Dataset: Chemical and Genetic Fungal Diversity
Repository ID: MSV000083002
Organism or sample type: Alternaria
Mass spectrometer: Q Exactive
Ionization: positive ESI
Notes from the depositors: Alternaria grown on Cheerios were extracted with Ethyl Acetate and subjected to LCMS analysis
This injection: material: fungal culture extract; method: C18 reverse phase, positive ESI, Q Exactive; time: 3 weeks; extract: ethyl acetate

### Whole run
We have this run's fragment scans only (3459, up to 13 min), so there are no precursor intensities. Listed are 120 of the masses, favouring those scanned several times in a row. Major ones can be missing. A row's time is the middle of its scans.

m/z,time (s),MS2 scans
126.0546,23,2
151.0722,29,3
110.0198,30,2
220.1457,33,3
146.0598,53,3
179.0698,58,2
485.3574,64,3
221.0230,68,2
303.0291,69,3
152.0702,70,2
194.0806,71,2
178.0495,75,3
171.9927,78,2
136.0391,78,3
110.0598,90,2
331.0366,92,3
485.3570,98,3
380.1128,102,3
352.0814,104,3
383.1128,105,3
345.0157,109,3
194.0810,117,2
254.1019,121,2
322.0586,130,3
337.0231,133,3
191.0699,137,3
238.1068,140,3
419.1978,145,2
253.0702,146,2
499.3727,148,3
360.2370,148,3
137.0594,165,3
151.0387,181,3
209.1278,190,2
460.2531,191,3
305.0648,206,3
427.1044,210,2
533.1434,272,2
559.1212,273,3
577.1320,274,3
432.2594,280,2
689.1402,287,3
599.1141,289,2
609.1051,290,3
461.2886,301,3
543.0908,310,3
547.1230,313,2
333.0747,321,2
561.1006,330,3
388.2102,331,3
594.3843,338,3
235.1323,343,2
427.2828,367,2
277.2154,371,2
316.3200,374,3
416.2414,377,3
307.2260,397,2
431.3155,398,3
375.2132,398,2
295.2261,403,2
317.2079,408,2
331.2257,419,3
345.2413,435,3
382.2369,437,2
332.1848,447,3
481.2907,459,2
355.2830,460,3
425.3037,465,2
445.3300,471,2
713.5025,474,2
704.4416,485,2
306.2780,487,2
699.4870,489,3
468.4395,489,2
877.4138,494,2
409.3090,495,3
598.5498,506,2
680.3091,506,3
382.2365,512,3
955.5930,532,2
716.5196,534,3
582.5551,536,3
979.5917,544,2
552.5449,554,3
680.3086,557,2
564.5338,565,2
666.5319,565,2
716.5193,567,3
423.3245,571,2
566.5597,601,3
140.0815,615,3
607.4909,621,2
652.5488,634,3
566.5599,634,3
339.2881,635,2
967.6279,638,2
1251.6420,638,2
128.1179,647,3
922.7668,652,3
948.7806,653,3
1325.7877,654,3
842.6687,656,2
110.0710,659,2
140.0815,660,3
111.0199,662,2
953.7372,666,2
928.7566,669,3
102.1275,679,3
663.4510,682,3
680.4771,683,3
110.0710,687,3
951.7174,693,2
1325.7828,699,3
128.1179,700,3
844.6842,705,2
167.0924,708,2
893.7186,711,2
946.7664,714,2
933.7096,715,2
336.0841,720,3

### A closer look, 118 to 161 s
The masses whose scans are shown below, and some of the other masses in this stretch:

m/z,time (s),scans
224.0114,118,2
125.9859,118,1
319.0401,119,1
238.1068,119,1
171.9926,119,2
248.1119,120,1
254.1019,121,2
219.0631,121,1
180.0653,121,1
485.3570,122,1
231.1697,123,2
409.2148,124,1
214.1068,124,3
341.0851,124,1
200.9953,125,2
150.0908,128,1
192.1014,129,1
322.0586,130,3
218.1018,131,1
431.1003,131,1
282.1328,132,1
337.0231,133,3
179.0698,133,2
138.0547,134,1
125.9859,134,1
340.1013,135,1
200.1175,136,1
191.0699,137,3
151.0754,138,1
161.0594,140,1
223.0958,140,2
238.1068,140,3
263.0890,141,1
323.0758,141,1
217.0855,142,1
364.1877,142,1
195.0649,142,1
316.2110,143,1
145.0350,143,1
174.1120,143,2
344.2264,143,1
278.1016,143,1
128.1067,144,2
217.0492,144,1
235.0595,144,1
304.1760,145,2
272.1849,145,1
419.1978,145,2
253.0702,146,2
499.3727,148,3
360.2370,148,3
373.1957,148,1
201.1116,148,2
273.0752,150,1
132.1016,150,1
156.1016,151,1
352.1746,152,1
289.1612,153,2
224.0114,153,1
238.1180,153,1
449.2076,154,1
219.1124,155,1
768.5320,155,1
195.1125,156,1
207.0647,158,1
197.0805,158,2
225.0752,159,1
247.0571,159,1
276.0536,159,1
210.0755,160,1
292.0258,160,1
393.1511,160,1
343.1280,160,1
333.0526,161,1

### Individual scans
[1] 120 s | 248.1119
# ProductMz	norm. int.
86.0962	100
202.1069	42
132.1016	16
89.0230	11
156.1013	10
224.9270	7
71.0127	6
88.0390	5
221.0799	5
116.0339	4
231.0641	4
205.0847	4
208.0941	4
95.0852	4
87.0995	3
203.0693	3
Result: C10H18NO6+; most likely C10H17NO6 as [M+H]+. No structure assigned. Confidence 1.00. Class: Carboxylic acids and derivatives.
Peaks:
- 71.0127: C3H3O2+
- 86.0962: C5H12N+
- 88.0390: C3H6NO2+
- 89.0230: C3H5O3+
- 116.0339: C4H6NO3+
- 132.1016: C6H14NO2+
- 156.1013: C8H14NO2+
- 202.1069: C9H16NO4+

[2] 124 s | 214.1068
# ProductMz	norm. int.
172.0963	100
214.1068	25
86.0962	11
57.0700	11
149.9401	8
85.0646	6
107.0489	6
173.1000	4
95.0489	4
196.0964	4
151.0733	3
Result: C10H16NO4+; most likely C10H15NO4 as [M+H]+. No structure assigned. Confidence 0.78.
Peaks:
- 57.0700: C4H9+
- 85.0646: C5H9O+
- 86.0962: C5H12N+
- 107.0489: C7H7O+
- 172.0963: C8H14NO3+
- 214.1068: precursor

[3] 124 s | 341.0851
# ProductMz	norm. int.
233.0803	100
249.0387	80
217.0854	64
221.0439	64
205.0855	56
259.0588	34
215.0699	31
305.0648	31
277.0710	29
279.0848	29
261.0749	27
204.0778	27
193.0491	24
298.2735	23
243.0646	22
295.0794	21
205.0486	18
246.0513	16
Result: C15H17O9+; most likely C15H16O9 as [M+H]+. No structure assigned. Confidence 0.98.
Peaks:
- 193.0491: C10H9O4+
- 204.0778: C12H12O3+•
- 205.0486: C11H9O4+
- 205.0855: C12H13O3+
- 215.0699: C13H11O3+
- 217.0854: C13H13O3+
- 221.0439: C11H9O5+
- 233.0803: C13H13O4+
- 243.0646: C14H11O4+
- 246.0513: C13H10O5+•
- 249.0387: C12H9O6+
- 259.0588: C14H11O5+
- 261.0749: C14H13O5+
- 279.0848: C14H15O6+
- 305.0648: C15H13O7+

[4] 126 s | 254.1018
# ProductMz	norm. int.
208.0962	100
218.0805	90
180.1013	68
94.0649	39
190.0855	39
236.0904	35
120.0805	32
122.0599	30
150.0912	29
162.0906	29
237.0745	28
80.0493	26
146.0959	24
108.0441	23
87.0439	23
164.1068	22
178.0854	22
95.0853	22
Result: Composition C12H16NO5+; not identified further. Confidence 1.00.
Peaks:
- 80.0493: C5H6N+
- 87.0439: C4H7O2+
- 94.0649: C6H8N+
- 95.0853: C7H11+
- 108.0441: C6H6NO+
- 120.0805: C8H10N+
- 122.0599: C7H8NO+
- 146.0959: C10H12N+
- 150.0912: C9H12NO+
- 162.0906: C10H12NO+
- 164.1068: C10H14NO+
- 178.0854: C10H12NO2+
- 180.1013: C10H14NO2+
- 190.0855: C11H12NO2+
- 208.0962: C11H14NO3+
- 218.0805: C12H12NO3+
- 236.0904: C12H14NO4+
- 237.0745: C12H13O5+

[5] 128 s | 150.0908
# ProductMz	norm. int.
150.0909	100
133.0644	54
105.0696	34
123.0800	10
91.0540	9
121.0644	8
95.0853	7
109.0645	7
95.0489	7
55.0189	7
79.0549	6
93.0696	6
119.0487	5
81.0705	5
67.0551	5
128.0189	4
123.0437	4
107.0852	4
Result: Composition C9H12NO+; not identified further. Confidence 1.00.
Peaks:
- 79.0549: C6H7+
- 81.0705: C6H9+
- 91.0540: C7H7+
- 93.0696: C7H9+
- 95.0489: C6H7O+
- 95.0853: C7H11+
- 105.0696: C8H9+
- 107.0852: C8H11+
- 109.0645: C7H9O+
- 119.0487: C8H7O+
- 121.0644: C8H9O+
- 123.0800: C8H11O+
- 133.0644: C9H9O+
- 150.0909: precursor

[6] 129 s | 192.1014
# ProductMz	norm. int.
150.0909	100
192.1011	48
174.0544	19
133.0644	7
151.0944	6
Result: Composition C11H14NO2+; not identified further. Confidence 0.98.
Peaks:
- 133.0644: C9H9O+
- 150.0909: C9H12NO+
- 192.1011: precursor

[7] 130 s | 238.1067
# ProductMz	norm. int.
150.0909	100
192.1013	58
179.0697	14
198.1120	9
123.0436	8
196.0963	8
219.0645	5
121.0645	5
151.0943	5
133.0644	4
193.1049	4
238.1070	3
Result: C12H16NO4+; most likely C12H15NO4 as [M+H]+. No structure assigned. Confidence 0.97. Class: Carboxylic acids and derivatives.
Peaks:
- 121.0645: C8H9O+
- 123.0436: C7H7O2+
- 133.0644: C9H9O+
- 150.0909: C9H12NO+
- 179.0697: C10H11O3+
- 192.1013: C11H14NO2+
- 196.0963: C10H14NO3+
- 238.1070: precursor

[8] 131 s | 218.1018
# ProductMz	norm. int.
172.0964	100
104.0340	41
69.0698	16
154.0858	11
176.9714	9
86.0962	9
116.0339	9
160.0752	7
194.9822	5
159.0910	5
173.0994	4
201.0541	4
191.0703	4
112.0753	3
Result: C9H16NO5+; most likely C9H15NO5 as [M+H]+. No structure assigned. Confidence 0.99. Class: Carboxylic acids and derivatives.
Peaks:
- 69.0698: C5H9+
- 86.0962: C5H12N+
- 104.0340: C3H6NO3+
- 116.0339: C4H6NO3+
- 154.0858: C8H12NO2+
- 172.0964: C8H14NO3+

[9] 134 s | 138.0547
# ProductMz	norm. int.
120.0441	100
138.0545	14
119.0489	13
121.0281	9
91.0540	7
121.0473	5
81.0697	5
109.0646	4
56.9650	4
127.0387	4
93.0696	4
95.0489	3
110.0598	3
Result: Composition C7H8NO2+; not identified further. Confidence 1.00.
Peaks:
- 120.0441: C7H6NO+
- 121.0281: C7H5O2+
- 138.0545: precursor

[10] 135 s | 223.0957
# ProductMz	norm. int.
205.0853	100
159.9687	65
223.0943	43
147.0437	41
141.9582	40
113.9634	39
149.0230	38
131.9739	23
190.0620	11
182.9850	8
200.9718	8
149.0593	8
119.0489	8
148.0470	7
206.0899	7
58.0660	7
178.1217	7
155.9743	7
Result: C12H15O4+; most likely C12H14O4 as [M+H]+. No structure assigned. Confidence 0.95.
Peaks:
- 119.0489: C8H7O+
- 147.0437: C9H7O2+
- 149.0230: C8H5O3+
- 149.0593: C9H9O2+
- 190.0620: C11H10O3+•
- 205.0853: C12H13O3+
- 223.0943: precursor

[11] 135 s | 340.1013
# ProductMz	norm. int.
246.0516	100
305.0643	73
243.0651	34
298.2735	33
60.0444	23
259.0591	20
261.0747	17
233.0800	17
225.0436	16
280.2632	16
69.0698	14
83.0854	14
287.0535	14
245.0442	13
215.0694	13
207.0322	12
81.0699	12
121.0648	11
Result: Composition C15H18NO8+; not identified further. Confidence 0.99.
Peaks:
- 69.0698: C5H9+
- 81.0699: C6H9+
- 83.0854: C6H11+
- 121.0648: C8H9O+
- 215.0694: C13H11O3+
- 233.0800: C13H13O4+
- 243.0651: C14H11O4+
- 245.0442: C13H9O5+
- 246.0516: C13H10O5+•
- 259.0591: C14H11O5+
- 261.0747: C14H13O5+
- 287.0535: C15H11O6+
- 305.0643: C15H13O7+

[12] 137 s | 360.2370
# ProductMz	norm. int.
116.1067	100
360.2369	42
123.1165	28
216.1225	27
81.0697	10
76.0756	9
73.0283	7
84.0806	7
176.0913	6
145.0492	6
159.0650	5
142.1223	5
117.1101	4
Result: C18H34NO6+; most likely C18H33NO6 as [M+H]+. No structure assigned. Confidence 0.95.
Peaks:
- 73.0283: C3H5O2+
- 76.0756: C3H10NO+
- 81.0697: C6H9+
- 84.0806: C5H10N+
- 116.1067: C6H14NO+
- 123.1165: C9H15+
- 142.1223: C8H16NO+
- 145.0492: C6H9O4+
- 159.0650: C7H11O4+
- 176.0913: C7H14NO4+
- 216.1225: C10H18NO4+
- 360.2369: precursor

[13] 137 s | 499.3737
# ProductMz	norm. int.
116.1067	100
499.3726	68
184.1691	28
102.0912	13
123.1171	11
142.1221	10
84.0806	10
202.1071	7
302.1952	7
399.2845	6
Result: C27H51N2O6+; most likely C27H50N2O6 as [M+H]+. No structure assigned. Confidence 0.94.
Peaks:
- 84.0806: C5H10N+
- 102.0912: C5H12NO+
- 116.1067: C6H14NO+
- 123.1171: C9H15+
- 142.1221: C8H16NO+
- 184.1691: C11H22NO+
- 202.1071: C9H16NO4+
- 302.1952: C15H28NO5+
- 399.2845: C21H39N2O5+
- 499.3726: precursor

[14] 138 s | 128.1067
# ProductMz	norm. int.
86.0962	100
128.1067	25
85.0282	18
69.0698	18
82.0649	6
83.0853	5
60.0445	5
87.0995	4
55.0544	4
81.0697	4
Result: Composition C7H14NO+; not identified further. Confidence 1.00.
Structure candidates, most likely first:
- 3-Amino-5-methylhexanoic acid, CC(C)CC(N)CC(=O)O as [M+H-H2O]+ (24%)
- 4-butylazetidin-2-one, CCCCC1CC(=O)N1 as [M+H]+ (5%)
- 3-Amino-4-methylhexanoic acid, CCC(C)C(N)CC(=O)O as [M+H-H2O]+ (4%)
- 4-(2-methylpropyl)azetidin-2-one, CC(C)CC1CC(=O)N1 as [M+H]+ (3%)
- something else (64%)
Peaks:
- 55.0544: C4H7+
- 60.0445: C2H6NO+
- 69.0698: C5H9+
- 82.0649: C5H8N+
- 83.0853: C6H11+
- 86.0962: C5H12N+
- 128.1067: precursor

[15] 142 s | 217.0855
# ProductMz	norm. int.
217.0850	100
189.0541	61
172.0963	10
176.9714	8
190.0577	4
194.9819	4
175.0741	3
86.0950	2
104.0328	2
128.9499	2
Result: Composition C13H13O3+; not identified further. Another ion of the same compound would help confirm this. Confidence 0.96.
Peaks:
- 175.0741: C11H11O2+
- 189.0541: C11H9O3+
- 217.0850: precursor

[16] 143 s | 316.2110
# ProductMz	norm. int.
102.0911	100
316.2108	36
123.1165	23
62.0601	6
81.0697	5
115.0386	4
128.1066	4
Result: C16H30NO5+; most likely C16H29NO5 as [M+H]+. No structure assigned. Confidence 0.91. Class: Fatty Acyls.
Structure candidates for C16H29NO5 [M+H]+, most likely first:
- COC(=O)CCC(=O)OCCN1C(C)(C)CC(O)CC1(C)C (11%)
- CC1(C)CC(OC(=O)CCCC(=O)O)CC(C)(C)N1CCO (in silico) (3%)
- COC(=O)CCC(=O)OC1CC(C)(C)N(CCO)C(C)(C)C1 (in silico) (3%)
- something else (83%)
Peaks:
- 62.0601: C2H8NO+
- 81.0697: C6H9+
- 102.0911: C5H12NO+
- 115.0386: C5H7O3+
- 123.1165: C9H15+
- 128.1066: C7H14NO+
- 316.2108: precursor

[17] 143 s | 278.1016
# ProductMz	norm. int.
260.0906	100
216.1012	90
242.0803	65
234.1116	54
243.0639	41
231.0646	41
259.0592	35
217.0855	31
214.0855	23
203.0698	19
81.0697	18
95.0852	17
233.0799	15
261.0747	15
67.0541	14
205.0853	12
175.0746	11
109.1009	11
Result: Composition C14H16NO5+; not identified further. Confidence 0.99.
Peaks:
- 67.0541: C5H7+
- 81.0697: C6H9+
- 95.0852: C7H11+
- 109.1009: C8H13+
- 175.0746: C11H11O2+
- 203.0698: C12H11O3+
- 205.0853: C12H13O3+
- 214.0855: C13H12NO2+
- 216.1012: C13H14NO2+
- 217.0855: C13H13O3+
- 231.0646: C13H11O4+
- 233.0799: C13H13O4+
- 234.1116: C13H16NO3+
- 242.0803: C14H12NO3+
- 243.0639: C14H11O4+
- 260.0906: C14H14NO4+
- 261.0747: C14H13O5+

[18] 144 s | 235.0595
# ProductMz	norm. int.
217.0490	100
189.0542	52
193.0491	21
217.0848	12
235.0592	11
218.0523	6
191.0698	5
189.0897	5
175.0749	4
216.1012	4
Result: C12H11O5+; most likely C12H10O5 as [M+H]+. No structure assigned. Confidence 0.94.
Structure candidates for C12H10O5 [M+H]+, most likely first:
- Cc1cc(=O)c2c(CC(=O)O)cc(O)cc2o1 (12%)
- Anhydrobrazilic Acid, COc1ccc2c(=O)c(CC(=O)O)coc2c1 (8%)
- 6-acetyl-5,7-dihydroxy-2-methylchromen-4-one, CC(=O)c1c(O)cc2oc(C)cc(=O)c2c1O (4%)
- something else (76%)
Peaks:
- 189.0542: C11H9O3+
- 191.0698: C11H11O3+
- 193.0491: C10H9O4+
- 217.0490: C12H9O4+
- 235.0592: precursor

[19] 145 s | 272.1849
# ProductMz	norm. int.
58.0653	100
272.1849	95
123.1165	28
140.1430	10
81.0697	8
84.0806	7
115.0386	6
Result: Composition C14H26NO4+; not identified further. Confidence 1.00. Class: Fatty Acyls.
Peaks:
- 58.0653: C3H8N+
- 81.0697: C6H9+
- 84.0806: C5H10N+
- 115.0386: C5H7O3+
- 123.1165: C9H15+
- 140.1430: C9H18N+
- 272.1849: precursor

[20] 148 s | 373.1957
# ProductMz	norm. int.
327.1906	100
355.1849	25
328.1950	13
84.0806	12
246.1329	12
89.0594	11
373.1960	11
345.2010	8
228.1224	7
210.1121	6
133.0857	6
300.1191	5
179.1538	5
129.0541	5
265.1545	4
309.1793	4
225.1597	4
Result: C17H29N2O7+; most likely C17H28N2O7 as [M+H]+. No structure assigned. Confidence 0.94.
Peaks:
- 84.0806: C5H10N+
- 89.0594: C4H9O2+
- 129.0541: C6H9O3+
- 133.0857: C6H13O3+
- 179.1538: C11H19N2+
- 210.1121: C11H16NO3+
- 228.1224: C11H18NO4+
- 246.1329: C11H20NO5+
- 265.1545: C14H21N2O3+
- 327.1906: C16H27N2O5+
- 345.2010: C16H29N2O6+
- 355.1849: C17H27N2O6+
- 373.1960: precursor

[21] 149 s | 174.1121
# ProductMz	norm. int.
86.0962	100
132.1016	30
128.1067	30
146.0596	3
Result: N-acetyl-l-leucine, C8H15NO3, [M+H]+, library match (level 2). SMILES O=C(C)NC(CC(C)C)C(=O)O The spectrum does not separate it from N-Acetyl-D-allo-isoleucine (CCC(C)C(N=C(C)O)C(=O)O). Compound class: Organic acids and derivatives > Carboxylic acids and derivatives.
Peaks:
- 86.0962: C5H12N+
- 128.1067: C7H14NO+
- 132.1016: C6H14NO2+

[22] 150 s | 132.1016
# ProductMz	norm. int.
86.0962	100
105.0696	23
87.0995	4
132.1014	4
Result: C6H14NO2+; most likely C6H13NO2 as [M+H]+. No structure assigned. Confidence 1.00. Class: Carboxylic acids and derivatives.
Structure candidates for C6H13NO2 [M+H]+, most likely first:
- Leucine, CC(C)CC(N)C(=O)O (15%)
- Isoleucine, CCC(C)C(N)C(=O)O (4%)
- Norleucine, CCCCC(N)C(=O)O (4%)
- something else (77%)
Peaks:
- 86.0962: C5H12N+
- 132.1014: precursor

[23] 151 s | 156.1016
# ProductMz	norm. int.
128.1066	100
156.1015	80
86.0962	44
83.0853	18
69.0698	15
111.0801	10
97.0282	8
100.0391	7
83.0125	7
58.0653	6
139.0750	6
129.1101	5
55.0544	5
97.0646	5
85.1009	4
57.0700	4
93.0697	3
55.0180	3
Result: Composition C8H14NO2+; not identified further. Confidence 1.00.
Peaks:
- 55.0544: C4H7+
- 58.0653: C3H8N+
- 69.0698: C5H9+
- 83.0125: C4H3O2+
- 83.0853: C6H11+
- 85.1009: C6H13+
- 86.0962: C5H12N+
- 97.0282: C5H5O2+
- 97.0646: C6H9O+
- 100.0391: C4H6NO2+
- 111.0801: C7H11O+
- 128.1066: C7H14NO+
- 139.0750: C8H11O2+
- 156.1015: precursor

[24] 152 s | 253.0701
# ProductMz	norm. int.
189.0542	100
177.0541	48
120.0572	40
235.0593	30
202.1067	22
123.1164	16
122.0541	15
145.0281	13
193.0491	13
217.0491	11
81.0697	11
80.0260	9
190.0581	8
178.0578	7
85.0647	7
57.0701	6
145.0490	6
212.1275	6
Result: C12H13O6+; most likely C12H12O6 as [M+H]+. No structure assigned. Confidence 0.96.
Peaks:
- 57.0701: C4H9+
- 81.0697: C6H9+
- 85.0647: C5H9O+
- 120.0572: C8H8O+•
- 145.0281: C9H5O2+
- 145.0490: C6H9O4+
- 177.0541: C10H9O3+
- 189.0542: C11H9O3+
- 193.0491: C10H9O4+
- 217.0491: C12H9O4+
- 235.0593: C12H11O5+

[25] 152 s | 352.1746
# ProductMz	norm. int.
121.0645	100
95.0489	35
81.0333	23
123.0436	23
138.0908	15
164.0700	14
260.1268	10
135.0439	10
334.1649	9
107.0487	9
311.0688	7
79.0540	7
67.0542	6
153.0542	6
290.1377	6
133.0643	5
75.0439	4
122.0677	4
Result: C18H26NO6+; most likely C18H25NO6 as [M+H]+. No structure assigned. Confidence 0.92. Class: Phenols.
Structure candidates for C18H25NO6 [M+H]+, most likely first:
- CC(O)C(O)C(O)C(O)C=CC=CC(=O)NCCc1ccc(O)cc1 (in silico) (21%)
- something else (79%)
Peaks:
- 67.0542: C5H7+
- 75.0439: C3H7O2+
- 79.0540: C6H7+
- 81.0333: C5H5O+
- 95.0489: C6H7O+
- 107.0487: C7H7O+
- 121.0645: C8H9O+
- 123.0436: C7H7O2+
- 133.0643: C9H9O+
- 135.0439: C8H7O2+
- 138.0908: C8H12NO+
- 153.0542: C8H9O3+
- 164.0700: C9H10NO2+
- 260.1268: C15H18NO3+
- 290.1377: C16H20NO4+
- 334.1649: C18H24NO5+

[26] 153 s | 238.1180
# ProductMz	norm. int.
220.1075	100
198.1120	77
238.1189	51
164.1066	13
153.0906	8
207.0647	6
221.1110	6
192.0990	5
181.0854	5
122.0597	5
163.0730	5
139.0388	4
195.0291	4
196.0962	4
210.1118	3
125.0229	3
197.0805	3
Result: Ion formula probably C11H16N3O3+. Confidence 0.51.
Peaks:
- 122.0597: C7H8NO+
- 153.0906: C9H13O2+
- 164.1066: C10H14NO+
- 181.0854: C10H13O3+
- 198.1120: C10H16NO3+
- 220.1075: C11H14N3O2+
- 238.1189: precursor

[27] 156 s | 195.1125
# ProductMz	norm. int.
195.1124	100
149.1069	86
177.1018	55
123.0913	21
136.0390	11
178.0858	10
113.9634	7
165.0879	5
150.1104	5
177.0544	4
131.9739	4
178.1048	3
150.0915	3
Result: Composition C10H15N2O2+; not identified further. Confidence 0.99.
Structure candidates for C10H14N2O2 [M+H]+, most likely first:
- 3-ethyl-4-(1H-imidazol-5-ylmethyl)oxolan-2-one, CCC1C(=O)OCC1Cc1cnc[nH]1 (11%)
- Laccarin, CC(O)=C1C(O)=NC2C1=NCCC2C (7%)
- 3-(4,5,6,7-tetrahydro-1H-benzimidazol-2-yl)propanoic acid, O=C(O)CCc1nc2c([nH]1)CCCC2 (4%)
- something else (78%)
Peaks:
- 123.0913: C7H11N2+
- 136.0390: C7H6NO2+
- 149.1069: C9H13N2+
- 177.1018: C10H13N2O+
- 178.0858: C10H12NO2+
- 195.1124: precursor

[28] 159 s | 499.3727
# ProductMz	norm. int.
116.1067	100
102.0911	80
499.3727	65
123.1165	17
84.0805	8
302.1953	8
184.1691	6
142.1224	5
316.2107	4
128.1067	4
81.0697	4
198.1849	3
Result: C27H51N2O6+; most likely C27H50N2O6 as [M+H]+. No structure assigned. Confidence 0.97.
Peaks:
- 84.0805: C5H10N+
- 102.0911: C5H12NO+
- 116.1067: C6H14NO+
- 123.1165: C9H15+
- 142.1224: C8H16NO+
- 184.1691: C11H22NO+
- 302.1953: C15H28NO5+
- 316.2107: C16H30NO5+
- 499.3727: precursor

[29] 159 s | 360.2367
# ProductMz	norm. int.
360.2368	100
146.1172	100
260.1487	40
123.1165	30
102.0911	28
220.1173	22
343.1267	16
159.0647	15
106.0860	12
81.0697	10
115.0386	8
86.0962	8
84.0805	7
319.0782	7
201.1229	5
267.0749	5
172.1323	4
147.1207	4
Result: C18H34NO6+; most likely C18H33NO6 as [M+H]+. No structure assigned. Confidence 0.95.
Structure candidates for C18H33NO6 [M+H]+, most likely first:
- COC(=O)CCC(=O)OC1CC(C)(C)N(OCC(C)(C)O)C(C)(C)C1 (4%)
- CC(C)(O)CON1C(C)(C)CC(OC(=O)CCCC(=O)O)CC1(C)C (3%)
- CC1(C)CC(O)CC(C)(C)N1CCOCCOC(=O)CCCC(=O)O (in silico) (3%)
- something else (90%)
Peaks:
- 81.0697: C6H9+
- 84.0805: C5H10N+
- 86.0962: C5H12N+
- 102.0911: C5H12NO+
- 106.0860: C4H12NO2+
- 115.0386: C5H7O3+
- 123.1165: C9H15+
- 146.1172: C7H16NO2+
- 159.0647: C7H11O4+
- 172.1323: C9H18NO2+
- 220.1173: C9H18NO5+
- 260.1487: C12H22NO5+
- 360.2368: precursor

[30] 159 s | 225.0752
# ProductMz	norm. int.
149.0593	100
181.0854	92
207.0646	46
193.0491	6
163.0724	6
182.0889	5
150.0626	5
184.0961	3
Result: C11H13O5+; most likely C11H12O5 as [M+H]+. No structure assigned. Confidence 0.99.
Peaks:
- 149.0593: C9H9O2+
- 181.0854: C10H13O3+
- 193.0491: C10H9O4+
- 207.0646: C11H11O4+

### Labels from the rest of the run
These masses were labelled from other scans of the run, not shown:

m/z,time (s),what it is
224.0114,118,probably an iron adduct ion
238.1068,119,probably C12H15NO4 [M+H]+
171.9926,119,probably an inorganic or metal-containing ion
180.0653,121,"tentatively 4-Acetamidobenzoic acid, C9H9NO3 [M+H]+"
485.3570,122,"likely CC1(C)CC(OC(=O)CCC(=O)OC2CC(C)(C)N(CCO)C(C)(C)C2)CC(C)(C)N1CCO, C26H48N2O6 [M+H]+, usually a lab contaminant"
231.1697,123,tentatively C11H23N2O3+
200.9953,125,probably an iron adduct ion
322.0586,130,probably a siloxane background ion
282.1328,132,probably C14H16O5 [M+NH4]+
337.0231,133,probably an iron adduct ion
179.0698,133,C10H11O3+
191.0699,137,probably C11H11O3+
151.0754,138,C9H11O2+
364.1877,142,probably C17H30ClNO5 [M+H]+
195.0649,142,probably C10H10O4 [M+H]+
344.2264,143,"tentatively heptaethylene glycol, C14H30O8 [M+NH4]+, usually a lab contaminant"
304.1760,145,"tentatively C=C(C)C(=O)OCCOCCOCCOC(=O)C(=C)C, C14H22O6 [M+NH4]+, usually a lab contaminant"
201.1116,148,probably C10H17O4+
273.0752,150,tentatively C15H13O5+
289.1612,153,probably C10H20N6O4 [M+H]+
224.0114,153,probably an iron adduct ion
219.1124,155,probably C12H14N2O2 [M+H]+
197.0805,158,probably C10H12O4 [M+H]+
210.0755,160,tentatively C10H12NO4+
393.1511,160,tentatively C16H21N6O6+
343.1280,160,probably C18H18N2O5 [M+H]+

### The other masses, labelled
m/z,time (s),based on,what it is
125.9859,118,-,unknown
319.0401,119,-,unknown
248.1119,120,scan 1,probably C10H17NO6 [M+H]+
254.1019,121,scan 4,C12H16NO5+
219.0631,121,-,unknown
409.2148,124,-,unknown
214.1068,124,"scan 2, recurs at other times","probably C10H15NO4 [M+H]+ (perhaps background, or a peak's tail)"
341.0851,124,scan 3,probably C15H16O9 [M+H]+
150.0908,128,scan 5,C9H12NO+
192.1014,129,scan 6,C11H14NO2+
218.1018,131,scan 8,probably C9H15NO5 [M+H]+
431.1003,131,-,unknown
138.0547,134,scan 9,C7H8NO2+
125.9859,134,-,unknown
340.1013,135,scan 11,C15H18NO8+
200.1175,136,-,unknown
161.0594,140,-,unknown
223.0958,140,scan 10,probably C12H14O4 [M+H]+
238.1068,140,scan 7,probably C12H15NO4 [M+H]+
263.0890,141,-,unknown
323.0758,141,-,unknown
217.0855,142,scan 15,probably C13H13O3+
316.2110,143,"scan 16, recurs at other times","probably C16H29NO5 [M+H]+ (perhaps background, or a peak's tail)"
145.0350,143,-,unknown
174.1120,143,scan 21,"putatively N-acetyl-l-leucine or an isomer, C8H15NO3 [M+H]+"
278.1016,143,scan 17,C14H16NO5+
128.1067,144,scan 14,C7H14NO+
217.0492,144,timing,probably [M+H-2H2O]+ of the molecule that gives 253.0702 (C12H12O6)
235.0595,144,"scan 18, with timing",probably [M+H-H2O]+ of the molecule that gives 253.0702 (C12H12O6)
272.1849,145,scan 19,C14H26NO4+
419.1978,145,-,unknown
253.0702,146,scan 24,probably C12H12O6 [M+H]+
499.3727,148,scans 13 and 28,probably C27H50N2O6 [M+H]+
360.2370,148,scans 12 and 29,probably C18H33NO6 [M+H]+
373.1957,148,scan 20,probably C17H28N2O7 [M+H]+
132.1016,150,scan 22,probably C6H13NO2 [M+H]+
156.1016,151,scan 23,C8H14NO2+
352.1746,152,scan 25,probably C18H25NO6 [M+H]+
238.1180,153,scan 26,tentatively C11H16N3O3+
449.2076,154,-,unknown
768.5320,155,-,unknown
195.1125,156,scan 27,C10H15N2O2+
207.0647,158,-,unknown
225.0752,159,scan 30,probably C11H12O5 [M+H]+
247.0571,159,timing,probably [M+Na]+ of the molecule that gives 225.0752 (C11H12O5)
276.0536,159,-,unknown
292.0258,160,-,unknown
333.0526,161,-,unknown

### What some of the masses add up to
- At 146 s, 3 masses probably come from one molecule, C12H12O6: 253.0702 [M+H]+, 235.0595 [M+H-H2O]+ and 217.0492 [M+H-2H2O]+.
- At 159 s, 2 masses probably come from one molecule, C11H12O5: 225.0752 [M+H]+ and 247.0571 [M+Na]+.